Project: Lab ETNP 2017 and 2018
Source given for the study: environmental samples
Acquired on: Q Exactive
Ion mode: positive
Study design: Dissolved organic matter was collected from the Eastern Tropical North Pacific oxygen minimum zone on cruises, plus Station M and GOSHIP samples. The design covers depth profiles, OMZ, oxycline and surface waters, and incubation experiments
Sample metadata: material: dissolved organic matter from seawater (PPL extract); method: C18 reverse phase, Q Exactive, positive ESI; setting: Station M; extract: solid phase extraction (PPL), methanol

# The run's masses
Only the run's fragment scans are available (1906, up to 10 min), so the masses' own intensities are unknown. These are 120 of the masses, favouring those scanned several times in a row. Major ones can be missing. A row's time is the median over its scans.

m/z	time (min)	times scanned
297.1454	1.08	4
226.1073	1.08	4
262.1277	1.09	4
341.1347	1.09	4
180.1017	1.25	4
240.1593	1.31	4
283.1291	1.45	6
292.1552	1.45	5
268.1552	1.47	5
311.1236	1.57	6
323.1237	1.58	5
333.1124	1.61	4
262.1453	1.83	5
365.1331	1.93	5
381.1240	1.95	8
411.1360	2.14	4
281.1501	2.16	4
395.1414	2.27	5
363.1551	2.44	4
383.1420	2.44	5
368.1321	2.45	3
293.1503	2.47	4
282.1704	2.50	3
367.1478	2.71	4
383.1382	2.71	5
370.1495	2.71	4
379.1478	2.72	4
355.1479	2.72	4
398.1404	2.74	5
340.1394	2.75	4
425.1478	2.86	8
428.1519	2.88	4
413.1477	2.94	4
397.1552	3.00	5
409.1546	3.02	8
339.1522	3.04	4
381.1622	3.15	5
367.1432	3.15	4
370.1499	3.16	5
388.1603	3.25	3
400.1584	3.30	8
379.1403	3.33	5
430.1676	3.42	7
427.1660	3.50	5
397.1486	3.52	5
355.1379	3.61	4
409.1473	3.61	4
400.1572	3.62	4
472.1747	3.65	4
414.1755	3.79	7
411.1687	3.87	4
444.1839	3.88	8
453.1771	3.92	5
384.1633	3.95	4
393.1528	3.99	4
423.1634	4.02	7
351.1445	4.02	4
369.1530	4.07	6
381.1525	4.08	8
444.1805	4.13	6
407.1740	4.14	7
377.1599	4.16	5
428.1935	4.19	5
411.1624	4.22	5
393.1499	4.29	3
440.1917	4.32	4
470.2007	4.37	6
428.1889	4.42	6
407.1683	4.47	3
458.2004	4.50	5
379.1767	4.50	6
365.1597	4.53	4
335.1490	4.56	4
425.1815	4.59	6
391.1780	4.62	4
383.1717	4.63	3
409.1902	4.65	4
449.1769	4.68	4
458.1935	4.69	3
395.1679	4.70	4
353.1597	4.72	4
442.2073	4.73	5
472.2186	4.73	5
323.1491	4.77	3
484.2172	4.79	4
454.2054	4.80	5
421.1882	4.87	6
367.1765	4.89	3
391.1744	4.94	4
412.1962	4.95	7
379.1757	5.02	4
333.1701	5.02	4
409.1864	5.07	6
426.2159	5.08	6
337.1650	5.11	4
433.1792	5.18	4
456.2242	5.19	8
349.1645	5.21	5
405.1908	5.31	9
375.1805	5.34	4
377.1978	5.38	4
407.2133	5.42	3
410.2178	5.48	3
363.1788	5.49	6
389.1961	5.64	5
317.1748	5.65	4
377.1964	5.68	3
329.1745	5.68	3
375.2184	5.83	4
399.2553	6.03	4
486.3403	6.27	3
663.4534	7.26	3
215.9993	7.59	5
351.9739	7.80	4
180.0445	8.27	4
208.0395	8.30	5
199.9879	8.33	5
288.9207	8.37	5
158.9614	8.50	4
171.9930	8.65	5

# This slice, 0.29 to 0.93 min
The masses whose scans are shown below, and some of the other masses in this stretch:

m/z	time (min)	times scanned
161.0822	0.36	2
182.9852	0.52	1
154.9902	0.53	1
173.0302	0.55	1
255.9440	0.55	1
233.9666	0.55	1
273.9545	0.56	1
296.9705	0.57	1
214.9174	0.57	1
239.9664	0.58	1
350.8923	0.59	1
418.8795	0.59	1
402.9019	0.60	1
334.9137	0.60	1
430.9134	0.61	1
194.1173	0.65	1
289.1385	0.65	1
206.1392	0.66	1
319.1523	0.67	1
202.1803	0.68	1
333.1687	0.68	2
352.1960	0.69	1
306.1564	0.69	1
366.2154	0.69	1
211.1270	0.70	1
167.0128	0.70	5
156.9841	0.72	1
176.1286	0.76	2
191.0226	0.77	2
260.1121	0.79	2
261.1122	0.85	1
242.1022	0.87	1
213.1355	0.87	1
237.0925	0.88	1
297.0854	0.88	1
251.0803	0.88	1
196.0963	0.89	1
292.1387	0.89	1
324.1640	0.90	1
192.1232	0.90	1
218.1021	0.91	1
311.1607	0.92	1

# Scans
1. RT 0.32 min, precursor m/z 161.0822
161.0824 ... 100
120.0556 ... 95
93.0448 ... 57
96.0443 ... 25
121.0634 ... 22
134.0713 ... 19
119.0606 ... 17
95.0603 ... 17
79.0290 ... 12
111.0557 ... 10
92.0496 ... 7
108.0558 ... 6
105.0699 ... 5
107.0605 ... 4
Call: Composition C8H9N4+; not identified further.
Annotated peaks: 79.0290 = C4H3N2+ (loss of C4H6N2); 92.0496 = C6H6N+ (loss of C2H3N3); 93.0448 = C5H5N2+ (loss of C3H4N2); 95.0603 = C5H7N2+ (loss of C3H2N2); 107.0605 = C6H7N2+ (loss of C2H2N2); 108.0558 = C5H6N3+ (loss of C3H3N); 119.0606 = C7H7N2+ (loss of CH2N2); 120.0556 = C6H6N3+ (loss of C2H3N); 121.0634 = C6H7N3+•; 134.0713 = C7H8N3+ (loss of HCN); 161.0824 = C8H9N4+ precursor

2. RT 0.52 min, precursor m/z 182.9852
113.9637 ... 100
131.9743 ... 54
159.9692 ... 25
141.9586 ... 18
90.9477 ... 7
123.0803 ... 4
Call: Reads as inorganic or metal-containing ion. A better scan would help confirm this.

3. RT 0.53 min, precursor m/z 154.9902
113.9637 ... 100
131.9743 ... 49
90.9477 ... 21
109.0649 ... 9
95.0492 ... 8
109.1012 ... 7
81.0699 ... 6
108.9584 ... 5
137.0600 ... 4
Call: Probably not a sample metabolite as such: iron adduct ion, FeC4H7N2O+.

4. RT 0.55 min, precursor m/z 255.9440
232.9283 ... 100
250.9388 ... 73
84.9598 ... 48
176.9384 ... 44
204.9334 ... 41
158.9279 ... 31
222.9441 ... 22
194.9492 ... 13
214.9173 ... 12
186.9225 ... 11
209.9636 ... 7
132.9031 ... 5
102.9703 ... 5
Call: Reads as inorganic or metal-containing ion.

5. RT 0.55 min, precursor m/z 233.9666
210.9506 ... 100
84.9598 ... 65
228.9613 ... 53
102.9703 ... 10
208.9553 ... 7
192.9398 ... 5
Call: Reads as inorganic or metal-containing ion.

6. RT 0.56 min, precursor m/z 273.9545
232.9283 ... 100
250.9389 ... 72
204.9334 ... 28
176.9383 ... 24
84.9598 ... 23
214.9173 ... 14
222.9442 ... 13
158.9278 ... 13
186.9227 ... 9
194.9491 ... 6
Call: Reads as inorganic or metal-containing ion.

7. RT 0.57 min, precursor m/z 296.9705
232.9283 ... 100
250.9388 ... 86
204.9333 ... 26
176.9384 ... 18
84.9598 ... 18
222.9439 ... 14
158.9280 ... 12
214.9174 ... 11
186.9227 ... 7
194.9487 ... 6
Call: Reads as inorganic or metal-containing ion.

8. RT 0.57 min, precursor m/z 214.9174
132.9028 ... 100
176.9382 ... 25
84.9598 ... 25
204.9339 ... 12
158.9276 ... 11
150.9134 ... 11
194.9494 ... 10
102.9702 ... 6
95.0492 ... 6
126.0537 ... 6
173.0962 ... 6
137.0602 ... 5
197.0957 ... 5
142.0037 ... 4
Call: Reads as inorganic or metal-containing ion.

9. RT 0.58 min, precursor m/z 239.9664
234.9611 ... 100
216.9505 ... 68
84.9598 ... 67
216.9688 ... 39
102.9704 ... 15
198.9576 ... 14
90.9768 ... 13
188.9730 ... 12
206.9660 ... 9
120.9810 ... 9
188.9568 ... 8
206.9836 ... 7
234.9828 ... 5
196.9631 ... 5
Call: Reads as inorganic or metal-containing ion.

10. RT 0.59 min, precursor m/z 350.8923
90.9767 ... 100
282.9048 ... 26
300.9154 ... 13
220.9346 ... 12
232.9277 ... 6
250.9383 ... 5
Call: Reads as inorganic or metal-containing ion.

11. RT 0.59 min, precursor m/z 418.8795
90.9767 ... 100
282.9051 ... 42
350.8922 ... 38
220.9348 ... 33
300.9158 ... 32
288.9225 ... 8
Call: Reads as inorganic or metal-containing ion.

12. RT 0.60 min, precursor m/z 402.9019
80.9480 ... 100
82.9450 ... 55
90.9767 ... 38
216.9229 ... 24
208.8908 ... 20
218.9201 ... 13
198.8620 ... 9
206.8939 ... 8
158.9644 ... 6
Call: Reads as inorganic or metal-containing ion.

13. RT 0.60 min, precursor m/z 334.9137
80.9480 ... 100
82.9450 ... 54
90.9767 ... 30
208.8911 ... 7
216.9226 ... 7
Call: Reads as inorganic or metal-containing ion.

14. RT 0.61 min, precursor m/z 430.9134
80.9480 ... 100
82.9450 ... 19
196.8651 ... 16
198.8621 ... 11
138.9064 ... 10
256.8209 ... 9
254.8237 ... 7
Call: Reads as salt cluster ion.

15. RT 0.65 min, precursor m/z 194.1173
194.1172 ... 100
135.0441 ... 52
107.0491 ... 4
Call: Composition C11H16NO2+; not identified further.
Annotated peaks: 107.0491 = C7H7O+ (loss of C4H9NO); 135.0441 = C8H7O2+ (loss of C3H9N); 194.1172 = C11H16NO2+ precursor

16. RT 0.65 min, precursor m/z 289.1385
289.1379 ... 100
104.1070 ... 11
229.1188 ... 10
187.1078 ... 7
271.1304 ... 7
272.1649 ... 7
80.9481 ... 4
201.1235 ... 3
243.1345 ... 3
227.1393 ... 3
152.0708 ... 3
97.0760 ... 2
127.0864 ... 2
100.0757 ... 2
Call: Neutral losses: C6H10O5 to 127.0864. Candidate ion formulas, none certain: C12H21N2O6+, score 0.52. If right, neutral C12H20N2O6, [M+H]+. If C12H21N2O6+: assigned ions: 243.1345 C11H19N2O4+, 229.1188 C10H17N2O4+, 227.1393 C11H19N2O3+, 201.1235 C9H17N2O3+, 187.1078 C8H15N2O3+, 152.0708 C8H10NO2+, 127.0864 C6H11N2O+, 104.1070 C5H14NO+, 100.0757 C5H10NO+, 97.0760 C5H9N2+.

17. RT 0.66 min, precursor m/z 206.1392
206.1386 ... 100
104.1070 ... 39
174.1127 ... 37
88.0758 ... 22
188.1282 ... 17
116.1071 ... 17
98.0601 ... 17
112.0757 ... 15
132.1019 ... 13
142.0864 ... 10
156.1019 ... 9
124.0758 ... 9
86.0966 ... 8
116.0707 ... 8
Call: Composition C9H20NO4+; not identified further.
Annotated peaks: 86.0966 = C5H12N+ (loss of C4H8O4); 88.0758 = C4H10NO+ (loss of C5H10O3); 98.0601 = C5H8NO+; 104.1070 = C5H14NO+ (loss of C4H6O3); 112.0757 = C6H10NO+; 116.0707 = C5H10NO2+ (loss of C4H10O2); 116.1071 = C6H14NO+ (loss of C3H6O3); 124.0758 = C7H10NO+; 132.1019 = C6H14NO2+ (loss of C3H6O2); 142.0864 = C7H12NO2+; 156.1019 = C8H14NO2+; 174.1127 = C8H16NO3+ (loss of CH4O); 188.1282 = C9H18NO3+ (loss of H2O); 206.1386 = C9H20NO4+ precursor

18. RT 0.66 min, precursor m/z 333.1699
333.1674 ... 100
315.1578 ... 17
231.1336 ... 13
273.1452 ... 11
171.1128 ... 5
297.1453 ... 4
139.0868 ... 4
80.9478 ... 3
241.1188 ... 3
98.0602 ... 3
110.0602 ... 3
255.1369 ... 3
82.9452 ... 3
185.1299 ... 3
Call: By mass alone: 139.0868 C7H11N2O+, 110.0602 C6H8NO+, 98.0602 C5H8NO+.

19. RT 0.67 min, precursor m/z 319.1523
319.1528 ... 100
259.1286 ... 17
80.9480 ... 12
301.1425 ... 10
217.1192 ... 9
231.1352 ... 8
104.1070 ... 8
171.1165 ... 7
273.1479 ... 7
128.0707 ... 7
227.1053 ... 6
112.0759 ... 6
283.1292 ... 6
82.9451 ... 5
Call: Neutral losses: H2O to 301.1425, CH2O2 to 273.1479. By mass alone: 171.1165 C13H15+, 128.0707 C6H10NO2+, 112.0759 C6H10NO+, 104.1070 C5H14NO+. Often a marker: 104.1070 (choline); isomers are possible.

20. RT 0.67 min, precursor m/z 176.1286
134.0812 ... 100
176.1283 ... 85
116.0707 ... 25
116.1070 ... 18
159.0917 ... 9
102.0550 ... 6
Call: Likely formula C8H17NO3 ([M+H]+, ion C8H18NO3+).
Annotated peaks: 102.0550 = C4H8NO2+ (loss of C4H10O); 116.0707 = C5H10NO2+ (loss of C3H8O); 116.1070 = C6H14NO+ (loss of C2H4O2); 134.0812 = C5H12NO3+ (loss of C3H6); 176.1283 = C8H18NO3+ precursor

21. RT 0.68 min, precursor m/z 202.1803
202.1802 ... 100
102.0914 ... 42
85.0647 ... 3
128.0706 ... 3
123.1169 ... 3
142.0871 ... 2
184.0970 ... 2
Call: Level 3: C11H23NO2 | [M+H]+ | 4-Hydroxy-1-(2-hydroxyethyl)-2,2,6,6-tetramethylpiperidine or isomer | C1C(O)CC(C)(C)N(CCO)C1(C)C.
Annotated peaks: 85.0647 = C5H9O+ (loss of C6H15NO); 102.0914 = C5H12NO+ (loss of C6H12O); 123.1169 = C9H15+; 202.1802 = C11H24NO2+ precursor

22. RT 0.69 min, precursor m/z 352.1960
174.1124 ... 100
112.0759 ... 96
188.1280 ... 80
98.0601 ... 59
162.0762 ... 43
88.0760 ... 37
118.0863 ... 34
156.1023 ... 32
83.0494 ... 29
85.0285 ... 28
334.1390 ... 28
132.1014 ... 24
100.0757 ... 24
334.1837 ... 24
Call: Composition C15H30NO8+; not identified further. Likely class: Organooxygen compounds.
Annotated peaks: 83.0494 = C5H7O+; 85.0285 = C4H5O2+; 88.0760 = C4H10NO+; 98.0601 = C5H8NO+; 100.0757 = C5H10NO+; 112.0759 = C6H10NO+; 118.0863 = C5H12NO2+; 132.1014 = C6H14NO2+; 156.1023 = C8H14NO2+ (loss of C7H16O6); 162.0762 = C6H12NO4+ (loss of C9H18O4); 174.1124 = C8H16NO3+ (loss of C7H14O5); 188.1280 = C9H18NO3+ (loss of C6H12O5)

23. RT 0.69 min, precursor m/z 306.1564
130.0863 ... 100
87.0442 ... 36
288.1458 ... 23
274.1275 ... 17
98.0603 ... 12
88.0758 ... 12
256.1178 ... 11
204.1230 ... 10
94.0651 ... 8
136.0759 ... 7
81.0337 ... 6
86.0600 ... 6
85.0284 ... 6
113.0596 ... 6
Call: Composition C13H24NO7+; not identified further.
Annotated peaks: 81.0337 = C5H5O+; 85.0284 = C4H5O2+; 86.0600 = C4H8NO+; 87.0442 = C4H7O2+; 88.0758 = C4H10NO+; 94.0651 = C6H8N+; 98.0603 = C5H8NO+; 113.0596 = C6H9O2+ (loss of C7H15NO5); 130.0863 = C6H12NO2+ (loss of C7H12O5); 136.0759 = C8H10NO+; 204.1230 = C9H18NO4+ (loss of C4H6O3); 256.1178 = C12H18NO5+; 274.1275 = C12H20NO6+ (loss of CH4O)

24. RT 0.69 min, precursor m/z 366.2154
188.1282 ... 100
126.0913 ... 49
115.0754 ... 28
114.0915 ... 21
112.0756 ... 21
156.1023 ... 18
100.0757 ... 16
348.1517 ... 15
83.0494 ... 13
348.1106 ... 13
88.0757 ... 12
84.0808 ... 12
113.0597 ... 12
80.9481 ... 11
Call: By mass alone: 156.1023 C8H14NO2+, 126.0913 C7H12NO+, 115.0754 C6H11O2+, 114.0915 C6H12NO+, 113.0597 C6H9O2+, 100.0757 C5H10NO+, 88.0757 C4H10NO+, 84.0808 C5H10N+, 83.0494 C5H7O+.

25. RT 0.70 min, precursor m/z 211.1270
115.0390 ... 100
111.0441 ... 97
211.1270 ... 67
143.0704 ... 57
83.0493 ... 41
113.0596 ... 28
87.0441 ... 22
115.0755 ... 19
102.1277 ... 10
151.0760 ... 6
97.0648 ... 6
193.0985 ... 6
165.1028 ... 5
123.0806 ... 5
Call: Unknown.

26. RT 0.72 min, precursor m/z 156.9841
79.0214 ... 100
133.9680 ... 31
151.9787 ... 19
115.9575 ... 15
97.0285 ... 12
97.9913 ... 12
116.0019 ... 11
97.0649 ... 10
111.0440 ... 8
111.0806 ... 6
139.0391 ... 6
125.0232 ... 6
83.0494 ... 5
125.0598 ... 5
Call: Unassigned.

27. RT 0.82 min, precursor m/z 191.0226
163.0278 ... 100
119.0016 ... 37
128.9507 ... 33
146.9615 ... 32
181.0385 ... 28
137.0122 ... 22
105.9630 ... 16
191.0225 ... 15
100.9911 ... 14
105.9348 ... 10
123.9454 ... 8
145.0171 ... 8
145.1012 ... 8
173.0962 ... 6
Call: Reads as metal adduct ion.

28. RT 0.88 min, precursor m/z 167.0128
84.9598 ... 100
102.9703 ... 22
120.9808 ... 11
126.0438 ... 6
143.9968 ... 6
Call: Reads as inorganic or metal-containing ion.

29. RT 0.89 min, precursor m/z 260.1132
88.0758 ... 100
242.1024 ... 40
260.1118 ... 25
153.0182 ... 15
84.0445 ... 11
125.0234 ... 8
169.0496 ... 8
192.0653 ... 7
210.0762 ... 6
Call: Tentative composition C11H18NO6+. Another ion of the same compound would help confirm this.
Annotated peaks: 84.0445 = C4H6NO+ (loss of C7H12O5); 88.0758 = C4H10NO+ (loss of C7H8O5); 125.0234 = C6H5O3+ (loss of C5H13NO3); 169.0496 = C8H9O4+ (loss of C3H9NO2); 192.0653 = C10H10NO3+; 210.0762 = C10H12NO4+; 242.1024 = C11H16NO5+ (loss of H2O); 260.1118 = C11H18NO6+ precursor

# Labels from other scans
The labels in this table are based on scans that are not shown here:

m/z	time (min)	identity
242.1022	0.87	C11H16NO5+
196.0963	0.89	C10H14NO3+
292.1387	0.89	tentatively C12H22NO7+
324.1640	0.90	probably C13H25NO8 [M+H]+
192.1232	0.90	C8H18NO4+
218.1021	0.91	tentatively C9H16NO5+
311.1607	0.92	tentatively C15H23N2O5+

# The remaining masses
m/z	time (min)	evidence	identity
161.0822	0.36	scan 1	C8H9N4+
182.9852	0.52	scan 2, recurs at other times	probably an inorganic or metal-containing ion (perhaps background, or a peak's tail)
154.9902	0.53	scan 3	probably an iron adduct ion
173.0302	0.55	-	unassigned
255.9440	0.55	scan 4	probably an inorganic or metal-containing ion
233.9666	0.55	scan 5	probably an inorganic or metal-containing ion
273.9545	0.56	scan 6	probably an inorganic or metal-containing ion
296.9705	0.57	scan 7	probably an inorganic or metal-containing ion
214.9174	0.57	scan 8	probably an inorganic or metal-containing ion
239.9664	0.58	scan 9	probably an inorganic or metal-containing ion
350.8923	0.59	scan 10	probably an inorganic or metal-containing ion
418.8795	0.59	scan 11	probably an inorganic or metal-containing ion
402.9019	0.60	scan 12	probably an inorganic or metal-containing ion
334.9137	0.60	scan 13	probably an inorganic or metal-containing ion
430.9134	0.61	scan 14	probably a salt cluster ion
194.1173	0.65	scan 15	C11H16NO2+
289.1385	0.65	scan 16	unassigned
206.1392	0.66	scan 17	C9H20NO4+
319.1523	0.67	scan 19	unassigned
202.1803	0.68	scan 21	tentatively 4-Hydroxy-1-(2-hydroxyethyl)-2,2,6,6-tetramethylpiperidine or an isomer, C11H23NO2 [M+H]+, usually a lab contaminant
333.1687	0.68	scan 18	unassigned
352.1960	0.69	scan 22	C15H30NO8+
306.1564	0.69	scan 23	C13H24NO7+
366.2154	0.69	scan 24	unassigned
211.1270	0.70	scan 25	unassigned
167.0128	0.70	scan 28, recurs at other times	probably an inorganic or metal-containing ion (perhaps background, or a peak's tail)
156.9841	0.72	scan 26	unassigned
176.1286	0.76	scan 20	probably C8H17NO3 [M+H]+
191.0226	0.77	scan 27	probably a metal adduct ion
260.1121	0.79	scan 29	tentatively C11H18NO6+
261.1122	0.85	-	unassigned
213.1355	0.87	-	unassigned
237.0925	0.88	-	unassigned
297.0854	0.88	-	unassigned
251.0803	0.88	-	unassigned